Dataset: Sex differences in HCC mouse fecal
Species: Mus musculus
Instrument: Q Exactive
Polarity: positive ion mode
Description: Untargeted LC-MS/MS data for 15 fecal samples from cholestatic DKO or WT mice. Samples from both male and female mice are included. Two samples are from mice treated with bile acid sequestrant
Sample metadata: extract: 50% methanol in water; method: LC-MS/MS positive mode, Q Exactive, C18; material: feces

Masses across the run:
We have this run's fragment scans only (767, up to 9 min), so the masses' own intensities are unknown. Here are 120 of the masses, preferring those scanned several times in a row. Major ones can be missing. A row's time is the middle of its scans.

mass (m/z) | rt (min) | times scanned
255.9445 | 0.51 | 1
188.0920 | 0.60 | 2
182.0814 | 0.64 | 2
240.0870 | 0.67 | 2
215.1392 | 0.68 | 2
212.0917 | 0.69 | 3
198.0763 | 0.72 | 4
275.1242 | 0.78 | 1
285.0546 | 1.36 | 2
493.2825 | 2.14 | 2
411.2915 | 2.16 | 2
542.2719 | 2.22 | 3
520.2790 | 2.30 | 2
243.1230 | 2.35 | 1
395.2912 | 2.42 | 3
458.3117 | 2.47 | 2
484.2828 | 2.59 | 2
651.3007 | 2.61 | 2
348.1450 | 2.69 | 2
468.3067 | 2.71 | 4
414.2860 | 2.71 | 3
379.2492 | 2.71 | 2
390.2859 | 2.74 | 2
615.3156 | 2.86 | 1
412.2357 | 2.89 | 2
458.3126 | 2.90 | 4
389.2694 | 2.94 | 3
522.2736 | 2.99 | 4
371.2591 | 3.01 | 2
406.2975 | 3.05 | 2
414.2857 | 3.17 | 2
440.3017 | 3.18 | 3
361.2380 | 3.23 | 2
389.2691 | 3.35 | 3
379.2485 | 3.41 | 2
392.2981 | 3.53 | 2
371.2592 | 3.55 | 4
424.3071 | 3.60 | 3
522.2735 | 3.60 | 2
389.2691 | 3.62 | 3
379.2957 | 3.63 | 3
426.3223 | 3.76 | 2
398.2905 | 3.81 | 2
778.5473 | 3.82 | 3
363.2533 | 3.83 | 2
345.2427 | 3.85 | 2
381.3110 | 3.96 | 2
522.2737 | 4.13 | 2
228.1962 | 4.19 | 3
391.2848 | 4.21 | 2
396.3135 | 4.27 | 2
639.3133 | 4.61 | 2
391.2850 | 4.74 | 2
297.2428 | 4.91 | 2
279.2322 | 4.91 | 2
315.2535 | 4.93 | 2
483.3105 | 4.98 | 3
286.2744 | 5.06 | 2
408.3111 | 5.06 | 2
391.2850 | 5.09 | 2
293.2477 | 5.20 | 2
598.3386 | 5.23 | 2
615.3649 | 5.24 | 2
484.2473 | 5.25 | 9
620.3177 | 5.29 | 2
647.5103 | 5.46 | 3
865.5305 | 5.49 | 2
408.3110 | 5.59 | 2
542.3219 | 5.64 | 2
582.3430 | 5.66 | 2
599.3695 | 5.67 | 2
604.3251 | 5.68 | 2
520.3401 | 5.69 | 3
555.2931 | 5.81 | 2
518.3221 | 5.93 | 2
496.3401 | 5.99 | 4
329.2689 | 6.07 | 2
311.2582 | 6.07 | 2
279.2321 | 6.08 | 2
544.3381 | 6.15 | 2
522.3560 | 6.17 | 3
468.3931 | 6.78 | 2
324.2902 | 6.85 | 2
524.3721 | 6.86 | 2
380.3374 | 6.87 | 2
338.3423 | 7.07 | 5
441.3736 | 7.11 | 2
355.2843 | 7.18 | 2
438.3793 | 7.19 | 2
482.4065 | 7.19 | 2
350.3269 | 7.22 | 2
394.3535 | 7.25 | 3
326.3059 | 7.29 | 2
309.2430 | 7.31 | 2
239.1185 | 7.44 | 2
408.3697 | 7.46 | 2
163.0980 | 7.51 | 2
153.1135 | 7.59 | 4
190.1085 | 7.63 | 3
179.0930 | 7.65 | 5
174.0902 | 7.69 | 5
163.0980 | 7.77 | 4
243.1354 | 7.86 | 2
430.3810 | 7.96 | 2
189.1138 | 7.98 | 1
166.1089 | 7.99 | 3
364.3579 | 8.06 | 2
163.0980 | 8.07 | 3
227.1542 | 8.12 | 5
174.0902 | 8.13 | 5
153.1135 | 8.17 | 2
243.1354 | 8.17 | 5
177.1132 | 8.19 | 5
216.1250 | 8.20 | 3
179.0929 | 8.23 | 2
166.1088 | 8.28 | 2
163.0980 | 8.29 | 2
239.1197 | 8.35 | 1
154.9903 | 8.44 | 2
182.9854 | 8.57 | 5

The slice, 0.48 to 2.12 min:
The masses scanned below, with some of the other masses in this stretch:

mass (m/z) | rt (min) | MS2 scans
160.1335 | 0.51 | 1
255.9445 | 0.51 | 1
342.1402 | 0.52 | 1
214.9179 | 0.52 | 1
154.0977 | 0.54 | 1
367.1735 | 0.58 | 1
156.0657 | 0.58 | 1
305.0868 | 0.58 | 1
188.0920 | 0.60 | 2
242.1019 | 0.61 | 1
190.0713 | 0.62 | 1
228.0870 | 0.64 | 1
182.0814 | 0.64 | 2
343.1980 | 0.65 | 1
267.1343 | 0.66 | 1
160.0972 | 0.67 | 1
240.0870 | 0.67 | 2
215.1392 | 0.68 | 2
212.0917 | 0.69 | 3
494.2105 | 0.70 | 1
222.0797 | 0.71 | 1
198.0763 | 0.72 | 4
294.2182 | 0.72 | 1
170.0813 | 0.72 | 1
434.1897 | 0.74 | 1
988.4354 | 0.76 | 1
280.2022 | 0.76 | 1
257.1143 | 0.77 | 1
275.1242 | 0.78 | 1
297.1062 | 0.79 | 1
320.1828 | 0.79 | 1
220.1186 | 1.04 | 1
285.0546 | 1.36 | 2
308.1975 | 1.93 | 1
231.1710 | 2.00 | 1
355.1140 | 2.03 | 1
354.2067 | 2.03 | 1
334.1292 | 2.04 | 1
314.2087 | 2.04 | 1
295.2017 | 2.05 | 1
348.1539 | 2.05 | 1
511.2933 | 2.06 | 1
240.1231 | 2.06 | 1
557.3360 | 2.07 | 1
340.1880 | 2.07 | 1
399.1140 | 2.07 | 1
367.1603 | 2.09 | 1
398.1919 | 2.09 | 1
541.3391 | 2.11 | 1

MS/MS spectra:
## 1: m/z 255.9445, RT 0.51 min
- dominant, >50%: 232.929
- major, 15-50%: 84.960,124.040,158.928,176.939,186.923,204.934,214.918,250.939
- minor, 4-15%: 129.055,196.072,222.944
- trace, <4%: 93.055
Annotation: Likely inorganic or metal-containing ion. (p = 0.80)

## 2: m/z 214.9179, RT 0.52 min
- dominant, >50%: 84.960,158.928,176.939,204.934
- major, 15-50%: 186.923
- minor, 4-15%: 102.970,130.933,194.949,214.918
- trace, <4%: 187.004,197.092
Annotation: Likely inorganic or metal-containing ion. (p = 0.80)

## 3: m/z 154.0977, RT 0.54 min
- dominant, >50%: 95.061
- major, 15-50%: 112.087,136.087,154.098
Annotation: Likely N-Acetylhistamine, CC(=O)NCCc1c[nH]cn1 (C7H11N3O, [M+H]+). (p = 0.88).
Fragment ions: 154.098 C7H12N3O+ (precursor); 136.087 C7H10N3+; 112.087 C5H10N3+; 95.061 C5H7N2+ from *CCc1c[nH]cn1
Possible structures for C7H11N3O [M+H]+ (probability): N-Acetylhistamine, CC(=O)NCCc1c[nH]cn1, p=0.88; none of these, p=0.12

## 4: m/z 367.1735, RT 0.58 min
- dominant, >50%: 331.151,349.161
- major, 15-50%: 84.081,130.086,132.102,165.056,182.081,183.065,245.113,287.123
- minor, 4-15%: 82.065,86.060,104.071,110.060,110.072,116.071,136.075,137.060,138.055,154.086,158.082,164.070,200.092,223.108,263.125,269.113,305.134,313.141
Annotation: By mass alone: 158.082 C7H12NO3+, 154.086 C8H12NO2+, 138.055 C7H8NO2+, 136.075 C8H10NO+, 132.102 C6H14NO2+, 130.086 C6H12NO2+, 110.072 C5H8N3+, 110.060 C6H8NO+, 104.071 C4H10NO2+, 86.060 C4H8NO+, 84.081 C5H10N+, 82.065 C5H8N+. Often a marker: 84.081 (lysine or pipecolate immonium); isomers are possible. Formula: undetermined. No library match.

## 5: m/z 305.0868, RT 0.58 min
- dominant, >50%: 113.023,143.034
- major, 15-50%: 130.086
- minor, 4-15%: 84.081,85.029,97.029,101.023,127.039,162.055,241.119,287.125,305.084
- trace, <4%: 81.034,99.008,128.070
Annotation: Mass differences fit C6H10O5 to 143.034. By mass alone: 143.034 C6H7O4+, 130.086 C6H12NO2+, 113.023 C5H5O3+, 101.023 C4H5O3+, 97.029 C5H5O2+, 85.029 C4H5O2+, 84.081 C5H10N+. Formula: undetermined. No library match.

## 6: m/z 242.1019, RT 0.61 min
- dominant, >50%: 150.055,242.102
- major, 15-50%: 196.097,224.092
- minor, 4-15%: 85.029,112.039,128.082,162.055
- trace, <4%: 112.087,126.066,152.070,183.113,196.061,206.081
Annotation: C11H16NO5+; most likely C11H15NO5 as [M+H]+. No structure assigned. (p = 0.77).
Fragment ions: 242.102 C11H16NO5+ (precursor); 224.092 C11H14NO4+; 196.097 C10H14NO3+; 162.055 C9H8NO2+; 152.070 C8H10NO2+; 150.055 C8H8NO2+; 112.039 C5H6NO2+; 85.029 C4H5O2+

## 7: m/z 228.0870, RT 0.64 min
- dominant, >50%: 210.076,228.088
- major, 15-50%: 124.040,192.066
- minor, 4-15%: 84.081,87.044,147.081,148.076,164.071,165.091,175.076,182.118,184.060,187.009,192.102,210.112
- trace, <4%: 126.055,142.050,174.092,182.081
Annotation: Ion formula probably C10H14NO5+. The call may need more than this one scan. (p = 0.84).
Fragment ions: 228.088 C10H14NO5+ (precursor); 210.076 C10H12NO4+; 192.066 C10H10NO3+; 184.060 C8H10NO4+; 164.071 C9H10NO2+; 148.076 C9H10NO+; 124.040 C6H6NO2+; 87.044 C4H7O2+; 84.081 C5H10N+

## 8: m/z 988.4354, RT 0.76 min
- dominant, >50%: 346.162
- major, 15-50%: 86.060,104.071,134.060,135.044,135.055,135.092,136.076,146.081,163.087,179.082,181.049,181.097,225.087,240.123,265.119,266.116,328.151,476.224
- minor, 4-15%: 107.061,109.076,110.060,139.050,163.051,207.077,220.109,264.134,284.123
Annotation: By mass alone: 139.050 C6H7N2O2+, 136.076 C8H10NO+, 135.092 C8H11N2+, 110.060 C6H8NO+, 109.076 C6H9N2+, 107.061 C6H7N2+, 104.071 C4H10NO2+, 86.060 C4H8NO+. Often a marker: 136.076 (tyrosine immonium); isomers are possible. Formula: undetermined. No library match.

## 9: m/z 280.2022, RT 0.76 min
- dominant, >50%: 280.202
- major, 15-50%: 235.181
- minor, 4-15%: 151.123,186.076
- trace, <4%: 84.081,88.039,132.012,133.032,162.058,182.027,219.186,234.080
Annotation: Ion formula probably C15H26N3O2+. (p = 0.61).
Fragment ions: 280.202 C15H26N3O2+ (precursor); 235.181 C14H23N2O+; 219.186 C14H23N2+; 151.123 C9H15N2+; 88.039 C3H6NO2+; 84.081 C5H10N+

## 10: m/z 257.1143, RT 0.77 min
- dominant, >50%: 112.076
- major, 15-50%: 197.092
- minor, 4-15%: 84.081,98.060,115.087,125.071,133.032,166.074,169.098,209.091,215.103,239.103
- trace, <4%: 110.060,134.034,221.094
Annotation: Ion formula probably C11H17N2O5+. This scan alone may not settle the call. (p = 0.66).
Fragment ions: 239.103 C11H15N2O4+; 215.103 C9H15N2O4+; 197.092 C9H13N2O3+; 169.098 C8H13N2O2+; 125.071 C6H9N2O+; 115.087 C5H11N2O+; 112.076 C6H10NO+; 98.060 C5H8NO+; 84.081 C5H10N+
Possible structures for C11H16N2O5 [M+H]+ (probability): 1-(beta-Ribofuranosyl)-1,4-dihydronicotinamide, NC(=O)C1=CN(C2OC(CO)C(O)C2O)C=CC1, p=0.36; none of these, p=0.64

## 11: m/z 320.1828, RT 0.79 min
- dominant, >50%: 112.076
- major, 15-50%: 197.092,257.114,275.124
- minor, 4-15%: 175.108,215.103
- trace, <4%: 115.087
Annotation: Mass differences fit C2H7N to 275.124. By mass alone: 112.076 C6H10NO+. Formula: undetermined. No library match.

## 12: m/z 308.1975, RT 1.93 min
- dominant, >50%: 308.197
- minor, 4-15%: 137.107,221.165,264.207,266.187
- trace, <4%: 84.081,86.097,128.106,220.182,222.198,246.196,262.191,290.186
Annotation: Composition C16H26N3O3+; not identified further. This scan alone may not settle the call. (p = 0.95).
Fragment ions: 308.197 C16H26N3O3+ (precursor); 290.186 C16H24N3O2+; 266.187 C14H24N3O2+; 264.207 C15H26N3O+; 262.191 C15H24N3O+; 246.196 C15H24N3+; 222.198 C13H24N3+; 221.165 C13H21N2O+; 220.182 C13H22N3+; 137.107 C8H13N2+; 128.106 C7H14NO+; 86.097 C5H12N+; 84.081 C5H10N+

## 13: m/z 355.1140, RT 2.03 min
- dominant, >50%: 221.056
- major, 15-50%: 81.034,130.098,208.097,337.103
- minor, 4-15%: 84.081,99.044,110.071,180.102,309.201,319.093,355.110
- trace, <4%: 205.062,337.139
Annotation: C15H19N2O8+; most likely C15H18N2O8 as [M+H]+. No structure assigned. (p = 0.89).
Fragment ions: 355.110 C15H19N2O8+ (precursor); 337.103 C15H17N2O7+; 319.093 C15H15N2O6+; 221.056 C10H9N2O4+; 208.097 C11H14NO3+; 180.102 C10H14NO2+; 99.044 C5H7O2+; 84.081 C5H10N+; 81.034 C5H5O+

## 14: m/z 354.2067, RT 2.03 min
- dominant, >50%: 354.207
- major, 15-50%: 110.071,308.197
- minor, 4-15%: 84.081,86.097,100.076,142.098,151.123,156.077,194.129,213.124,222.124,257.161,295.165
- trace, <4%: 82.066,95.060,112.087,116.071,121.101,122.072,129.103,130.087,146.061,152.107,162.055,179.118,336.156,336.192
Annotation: By mass alone: 151.123 C9H15N2+, 142.098 C6H12N3O+, 130.087 C6H12NO2+, 129.103 C6H13N2O+, 122.072 C6H8N3+, 116.071 C5H10NO2+, 112.087 C5H10N3+, 110.071 C5H8N3+, 100.076 C5H10NO+, 95.060 C5H7N2+, 86.097 C5H12N+, 84.081 C5H10N+, 82.066 C5H8N+. Often a marker: 110.071 (histidine immonium), 86.097 (leucine or isoleucine immonium), 84.081 (lysine or pipecolate immonium); isomers are possible. Formula: undetermined. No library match.

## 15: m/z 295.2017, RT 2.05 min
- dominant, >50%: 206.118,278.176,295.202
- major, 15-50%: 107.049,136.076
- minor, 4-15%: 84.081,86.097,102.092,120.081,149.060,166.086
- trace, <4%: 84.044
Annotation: Composition C16H27N2O3+; not identified further. (p = 0.99).
Fragment ions: 295.202 C16H27N2O3+ (precursor); 278.176 C16H24NO3+; 206.118 C12H16NO2+; 166.086 C9H12NO2+; 149.060 C9H9O2+; 136.076 C8H10NO+; 120.081 C8H10N+; 107.049 C7H7O+; 102.092 C5H12NO+; 86.097 C5H12N+; 84.081 C5H10N+

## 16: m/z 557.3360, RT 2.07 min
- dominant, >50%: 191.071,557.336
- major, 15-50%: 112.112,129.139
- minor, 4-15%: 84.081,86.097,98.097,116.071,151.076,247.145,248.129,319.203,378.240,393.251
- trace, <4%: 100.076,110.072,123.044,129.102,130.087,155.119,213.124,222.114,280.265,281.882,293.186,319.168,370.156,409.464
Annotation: Ion formula probably C30H45N4O6+. (p = 0.56).
Fragment ions: 557.336 C30H45N4O6+ (precursor); 393.251 C20H33N4O4+; 378.240 C20H32N3O4+; 319.203 C18H27N2O3+; 293.186 C16H25N2O3+; 248.129 C14H18NO3+; 247.145 C14H19N2O2+; 222.114 C12H16NO3+; 213.124 C10H17N2O3+; 191.071 C11H11O3+; 151.076 C9H11O2+; 130.087 C6H12NO2+; 129.139 C7H17N2+; 129.102 C6H13N2O+; 123.044 C7H7O2+; 116.071 C5H10NO2+; 112.112 C7H14N+; 110.072 C5H8N3+; 100.076 C5H10NO+; 98.097 C6H12N+; 86.097 C5H12N+; 84.081 C5H10N+

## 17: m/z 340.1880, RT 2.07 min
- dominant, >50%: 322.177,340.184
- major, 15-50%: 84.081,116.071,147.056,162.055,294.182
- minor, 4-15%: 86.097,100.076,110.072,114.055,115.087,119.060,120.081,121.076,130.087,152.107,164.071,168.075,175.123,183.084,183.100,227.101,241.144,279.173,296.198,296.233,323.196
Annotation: Mass differences fit H2O to 322.177, CO2 to 296.198, CH2O2 to 294.182. Candidate ion formulas, none certain: C16H26N3O5+ 0.56. Top candidate: [M+H]+ of C16H25N3O5. If C16H26N3O5+: assigned product ions: 322.177 C16H24N3O4+, 296.198 C15H26N3O3+, 294.182 C15H24N3O3+, 241.144 C13H21O4+, 175.123 C11H15N2+, 164.071 C9H10NO2+, 162.055 C9H8NO2+, 152.107 C9H14NO+, 147.056 C8H7N2O+, 130.087 C6H12NO2+, 121.076 C7H9N2+, 120.081 C8H10N+, 119.060 C7H7N2+, 116.071 C5H10NO2+, 115.087 C5H11N2O+, 114.055 C5H8NO2+, 110.072 C5H8N3+, 100.076 C5H10NO+, 86.097 C5H12N+, 84.081 C5H10N+. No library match.

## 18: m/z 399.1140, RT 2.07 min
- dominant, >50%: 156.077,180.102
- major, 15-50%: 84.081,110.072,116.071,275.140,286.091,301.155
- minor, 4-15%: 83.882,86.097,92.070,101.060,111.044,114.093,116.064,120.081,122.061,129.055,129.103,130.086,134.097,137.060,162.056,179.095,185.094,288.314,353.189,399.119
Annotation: By mass alone: 156.077 C6H10N3O2+, 134.097 C9H12N+, 129.103 C6H13N2O+, 129.055 C6H9O3+, 120.081 C8H10N+, 116.071 C5H10NO2+, 111.044 C6H7O2+, 110.072 C5H8N3+, 86.097 C5H12N+, 84.081 C5H10N+. Often a marker: 110.072 (histidine immonium), 84.081 (lysine or pipecolate immonium); isomers are possible. Formula: undetermined. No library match.

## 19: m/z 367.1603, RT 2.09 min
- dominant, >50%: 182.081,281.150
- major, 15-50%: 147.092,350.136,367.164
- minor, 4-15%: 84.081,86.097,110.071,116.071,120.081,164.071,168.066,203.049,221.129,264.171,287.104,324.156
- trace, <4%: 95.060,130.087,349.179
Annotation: By mass alone: 168.066 C8H10NO3+, 147.092 C9H11N2+, 110.071 C5H8N3+, 86.097 C5H12N+, 84.081 C5H10N+. Formula: undetermined. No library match.

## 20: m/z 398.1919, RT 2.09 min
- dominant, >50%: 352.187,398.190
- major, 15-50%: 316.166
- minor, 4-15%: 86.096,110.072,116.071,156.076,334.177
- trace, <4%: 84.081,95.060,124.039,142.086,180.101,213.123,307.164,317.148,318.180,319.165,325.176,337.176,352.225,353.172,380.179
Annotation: Mass differences fit CH2O2 to 352.187. By mass alone: 116.071 C5H10NO2+, 110.072 C5H8N3+, 86.096 C5H12N+, 84.081 C5H10N+. Candidate ion formulas, none certain: C18H28N3O7+ 0.37. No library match.

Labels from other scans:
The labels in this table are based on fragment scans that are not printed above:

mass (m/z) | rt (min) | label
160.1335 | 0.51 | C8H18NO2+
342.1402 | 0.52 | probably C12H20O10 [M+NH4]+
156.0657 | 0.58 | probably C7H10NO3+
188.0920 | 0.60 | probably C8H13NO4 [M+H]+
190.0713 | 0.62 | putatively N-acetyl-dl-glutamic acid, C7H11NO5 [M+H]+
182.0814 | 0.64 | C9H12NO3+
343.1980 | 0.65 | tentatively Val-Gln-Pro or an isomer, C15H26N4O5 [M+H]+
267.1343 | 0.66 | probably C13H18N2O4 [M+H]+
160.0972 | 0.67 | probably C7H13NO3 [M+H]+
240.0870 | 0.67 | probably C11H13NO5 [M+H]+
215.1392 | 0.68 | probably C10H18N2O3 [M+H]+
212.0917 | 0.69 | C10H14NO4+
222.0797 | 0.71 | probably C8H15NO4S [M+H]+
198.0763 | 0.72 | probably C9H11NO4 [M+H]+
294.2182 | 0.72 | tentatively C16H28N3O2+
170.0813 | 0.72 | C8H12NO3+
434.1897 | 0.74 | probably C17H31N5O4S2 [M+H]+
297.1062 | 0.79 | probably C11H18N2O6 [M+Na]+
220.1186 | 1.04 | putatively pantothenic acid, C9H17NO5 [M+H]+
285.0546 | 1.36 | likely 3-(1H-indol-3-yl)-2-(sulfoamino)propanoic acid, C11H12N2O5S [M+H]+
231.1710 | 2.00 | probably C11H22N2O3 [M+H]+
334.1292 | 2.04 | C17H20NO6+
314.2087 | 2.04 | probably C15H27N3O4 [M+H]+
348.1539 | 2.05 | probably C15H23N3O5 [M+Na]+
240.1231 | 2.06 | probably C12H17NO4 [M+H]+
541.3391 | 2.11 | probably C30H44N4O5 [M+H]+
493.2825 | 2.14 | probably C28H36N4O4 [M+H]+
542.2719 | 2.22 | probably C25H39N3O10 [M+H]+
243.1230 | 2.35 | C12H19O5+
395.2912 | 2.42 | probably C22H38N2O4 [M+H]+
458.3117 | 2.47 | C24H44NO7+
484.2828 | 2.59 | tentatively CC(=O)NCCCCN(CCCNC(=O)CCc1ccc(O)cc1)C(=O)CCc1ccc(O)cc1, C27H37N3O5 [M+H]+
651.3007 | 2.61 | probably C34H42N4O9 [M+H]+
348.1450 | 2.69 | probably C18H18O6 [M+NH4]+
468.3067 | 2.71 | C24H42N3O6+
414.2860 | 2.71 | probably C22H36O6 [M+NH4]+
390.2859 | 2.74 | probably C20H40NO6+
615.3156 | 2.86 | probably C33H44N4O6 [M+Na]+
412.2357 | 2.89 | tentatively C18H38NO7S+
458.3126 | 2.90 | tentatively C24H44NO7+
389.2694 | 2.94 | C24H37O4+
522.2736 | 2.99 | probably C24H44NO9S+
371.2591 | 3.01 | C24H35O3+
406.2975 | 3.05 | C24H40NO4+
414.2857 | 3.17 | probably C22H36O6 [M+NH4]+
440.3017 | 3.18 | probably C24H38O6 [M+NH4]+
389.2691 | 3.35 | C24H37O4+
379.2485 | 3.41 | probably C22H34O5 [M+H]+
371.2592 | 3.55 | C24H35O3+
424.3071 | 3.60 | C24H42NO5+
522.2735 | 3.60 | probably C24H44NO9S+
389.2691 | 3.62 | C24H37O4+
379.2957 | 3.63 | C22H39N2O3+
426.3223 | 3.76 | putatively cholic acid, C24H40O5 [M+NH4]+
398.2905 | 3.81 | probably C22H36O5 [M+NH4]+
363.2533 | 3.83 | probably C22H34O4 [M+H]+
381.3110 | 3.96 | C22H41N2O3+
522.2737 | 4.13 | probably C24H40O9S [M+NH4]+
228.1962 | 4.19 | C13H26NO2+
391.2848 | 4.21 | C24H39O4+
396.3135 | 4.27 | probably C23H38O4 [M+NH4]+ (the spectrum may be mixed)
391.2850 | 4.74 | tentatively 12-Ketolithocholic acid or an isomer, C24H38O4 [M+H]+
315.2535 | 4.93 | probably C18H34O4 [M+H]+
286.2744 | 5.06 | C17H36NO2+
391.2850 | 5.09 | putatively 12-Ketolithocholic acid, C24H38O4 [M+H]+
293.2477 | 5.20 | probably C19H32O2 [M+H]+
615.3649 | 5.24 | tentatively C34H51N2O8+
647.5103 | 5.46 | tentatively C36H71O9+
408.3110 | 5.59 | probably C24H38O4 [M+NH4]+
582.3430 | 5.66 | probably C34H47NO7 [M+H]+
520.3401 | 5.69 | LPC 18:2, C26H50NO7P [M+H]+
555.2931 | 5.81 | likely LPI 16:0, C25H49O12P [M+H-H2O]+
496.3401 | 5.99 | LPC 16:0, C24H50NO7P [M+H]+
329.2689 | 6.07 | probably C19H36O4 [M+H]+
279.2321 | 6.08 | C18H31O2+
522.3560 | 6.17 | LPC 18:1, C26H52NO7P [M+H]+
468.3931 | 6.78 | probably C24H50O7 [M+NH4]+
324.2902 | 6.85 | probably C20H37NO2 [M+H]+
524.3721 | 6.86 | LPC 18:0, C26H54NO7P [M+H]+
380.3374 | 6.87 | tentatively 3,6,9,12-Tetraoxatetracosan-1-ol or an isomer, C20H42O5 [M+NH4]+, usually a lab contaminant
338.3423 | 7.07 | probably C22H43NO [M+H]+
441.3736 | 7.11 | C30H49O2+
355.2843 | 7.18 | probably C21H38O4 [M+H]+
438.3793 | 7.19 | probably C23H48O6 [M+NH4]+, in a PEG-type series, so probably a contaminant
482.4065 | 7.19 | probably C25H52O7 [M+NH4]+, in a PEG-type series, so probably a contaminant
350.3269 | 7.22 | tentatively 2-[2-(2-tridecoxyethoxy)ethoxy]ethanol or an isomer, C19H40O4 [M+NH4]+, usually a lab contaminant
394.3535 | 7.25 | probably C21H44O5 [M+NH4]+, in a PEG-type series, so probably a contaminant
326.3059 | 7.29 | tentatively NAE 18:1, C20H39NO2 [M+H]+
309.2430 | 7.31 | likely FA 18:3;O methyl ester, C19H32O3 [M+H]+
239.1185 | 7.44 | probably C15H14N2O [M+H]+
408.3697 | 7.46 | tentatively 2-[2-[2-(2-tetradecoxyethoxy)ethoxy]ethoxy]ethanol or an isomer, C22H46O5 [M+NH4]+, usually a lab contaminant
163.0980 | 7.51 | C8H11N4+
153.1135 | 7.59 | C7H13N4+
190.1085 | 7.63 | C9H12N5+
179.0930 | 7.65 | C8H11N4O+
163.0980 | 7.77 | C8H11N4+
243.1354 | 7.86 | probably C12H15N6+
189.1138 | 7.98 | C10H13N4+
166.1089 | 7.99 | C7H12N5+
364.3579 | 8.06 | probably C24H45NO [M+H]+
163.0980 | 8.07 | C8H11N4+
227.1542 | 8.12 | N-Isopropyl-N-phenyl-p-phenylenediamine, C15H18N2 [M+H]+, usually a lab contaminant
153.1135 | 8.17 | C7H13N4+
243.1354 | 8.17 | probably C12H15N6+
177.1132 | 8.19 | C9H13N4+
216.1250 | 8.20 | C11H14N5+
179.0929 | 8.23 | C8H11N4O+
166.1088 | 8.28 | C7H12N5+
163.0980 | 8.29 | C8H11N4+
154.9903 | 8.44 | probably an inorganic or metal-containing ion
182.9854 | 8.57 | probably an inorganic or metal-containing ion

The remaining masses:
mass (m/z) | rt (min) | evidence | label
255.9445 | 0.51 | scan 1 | probably an inorganic or metal-containing ion
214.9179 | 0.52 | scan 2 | probably an inorganic or metal-containing ion
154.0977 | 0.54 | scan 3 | likely N-Acetylhistamine, C7H11N3O [M+H]+
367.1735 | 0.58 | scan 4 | unknown
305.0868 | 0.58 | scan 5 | unknown
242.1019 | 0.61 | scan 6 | probably C11H15NO5 [M+H]+
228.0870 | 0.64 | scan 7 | tentatively C10H14NO5+
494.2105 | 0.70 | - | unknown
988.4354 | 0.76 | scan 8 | unknown
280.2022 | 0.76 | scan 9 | tentatively C15H26N3O2+
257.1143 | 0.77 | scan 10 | tentatively C11H17N2O5+
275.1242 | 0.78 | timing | probably [M+H]+ of the molecule that gives 297.1062 (C11H18N2O6)
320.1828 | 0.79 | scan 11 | unknown
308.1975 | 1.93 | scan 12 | probably C16H26N3O3+
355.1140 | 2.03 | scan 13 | probably C15H18N2O8 [M+H]+
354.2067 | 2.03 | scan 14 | unknown
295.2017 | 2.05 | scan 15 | C16H27N2O3+
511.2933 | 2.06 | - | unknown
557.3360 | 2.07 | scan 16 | tentatively C30H45N4O6+
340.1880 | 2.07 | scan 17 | unknown
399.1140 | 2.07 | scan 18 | unknown
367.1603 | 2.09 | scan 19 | unknown
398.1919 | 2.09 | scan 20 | unknown
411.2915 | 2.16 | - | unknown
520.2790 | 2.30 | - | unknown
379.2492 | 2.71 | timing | probably [M+H-H2O]+ of the molecule that gives 414.2860 (C22H36O6)
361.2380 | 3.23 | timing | probably [M+H-2H2O]+ of the molecule that gives 414.2857 (C22H36O6)
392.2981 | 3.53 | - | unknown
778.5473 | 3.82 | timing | probably [2M+NH4]+ of the molecule that gives 398.2905 (C22H36O5)
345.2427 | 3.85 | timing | probably [M+H-H2O]+ of the molecule that gives 363.2533 (C22H34O4)
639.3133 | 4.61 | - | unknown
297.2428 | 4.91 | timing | probably [M+H-H2O]+ of the molecule that gives 315.2535 (C18H34O4)
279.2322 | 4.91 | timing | probably [M+H-2H2O]+ of the molecule that gives 315.2535 (C18H34O4)
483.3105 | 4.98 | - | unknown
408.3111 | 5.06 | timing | probably [M+NH4]+ of the molecule that gives 391.2850 (putatively 12-Ketolithocholic acid)
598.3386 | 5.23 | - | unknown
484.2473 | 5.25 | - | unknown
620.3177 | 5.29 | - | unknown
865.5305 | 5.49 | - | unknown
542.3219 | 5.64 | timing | probably [M+Na]+ of the molecule that gives 520.3401 (LPC 18:2)
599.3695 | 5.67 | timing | probably [M+NH4]+ of the molecule that gives 582.3430 (C34H47NO7)
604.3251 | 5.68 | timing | probably [M+Na]+ of the molecule that gives 582.3430 (C34H47NO7)
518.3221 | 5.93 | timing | probably [M+Na]+ of the molecule that gives 496.3401 (LPC 16:0)
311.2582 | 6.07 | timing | probably [M+H-H2O]+ of the molecule that gives 329.2689 (C19H36O4)
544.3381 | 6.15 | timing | probably [M+Na]+ of the molecule that gives 522.3560 (LPC 18:1)
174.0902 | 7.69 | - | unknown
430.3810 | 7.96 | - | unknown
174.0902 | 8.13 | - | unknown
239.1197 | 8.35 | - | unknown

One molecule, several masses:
- At 0.79 min, 2 masses probably come from one molecule, C11H18N2O6: 297.1062 [M+Na]+ and 275.1242 [M+H]+.
- At 2.71 min, 2 masses probably come from one molecule, C22H36O6: 414.2860 [M+NH4]+ and 379.2492 [M+H-H2O]+.
- At 3.17 min, 2 masses probably come from one molecule, C22H36O6: 414.2857 [M+NH4]+ and 361.2380 [M+H-2H2O]+.
- At 3.81 min, 2 masses probably come from one molecule, C22H36O5: 398.2905 [M+NH4]+ and 778.5473 [2M+NH4]+.
- At 3.83 min, 2 masses probably come from one molecule, C22H34O4: 363.2533 [M+H]+ and 345.2427 [M+H-H2O]+.
- At 4.93 min, 3 masses probably come from one molecule, C18H34O4: 315.2535 [M+H]+, 297.2428 [M+H-H2O]+ and 279.2322 [M+H-2H2O]+.
- At 5.09 min, 2 masses probably come from one molecule, putatively 12-Ketolithocholic acid (C24H38O4): 391.2850 [M+H]+ and 408.3111 [M+NH4]+.
- At 5.66 min, 3 masses probably come from one molecule, C34H47NO7: 582.3430 [M+H]+, 604.3251 [M+Na]+ and 599.3695 [M+NH4]+.
- At 5.69 min, 2 masses probably come from one molecule, LPC 18:2 (C26H50NO7P): 520.3401 [M+H]+ and 542.3219 [M+Na]+.
- At 5.99 min, 2 masses probably come from one molecule, LPC 16:0 (C24H50NO7P): 496.3401 [M+H]+ and 518.3221 [M+Na]+.
- At 6.07 min, 2 masses probably come from one molecule, C19H36O4: 329.2689 [M+H]+ and 311.2582 [M+H-H2O]+.
- At 6.17 min, 2 masses probably come from one molecule, LPC 18:1 (C26H52NO7P): 522.3560 [M+H]+ and 544.3381 [M+Na]+.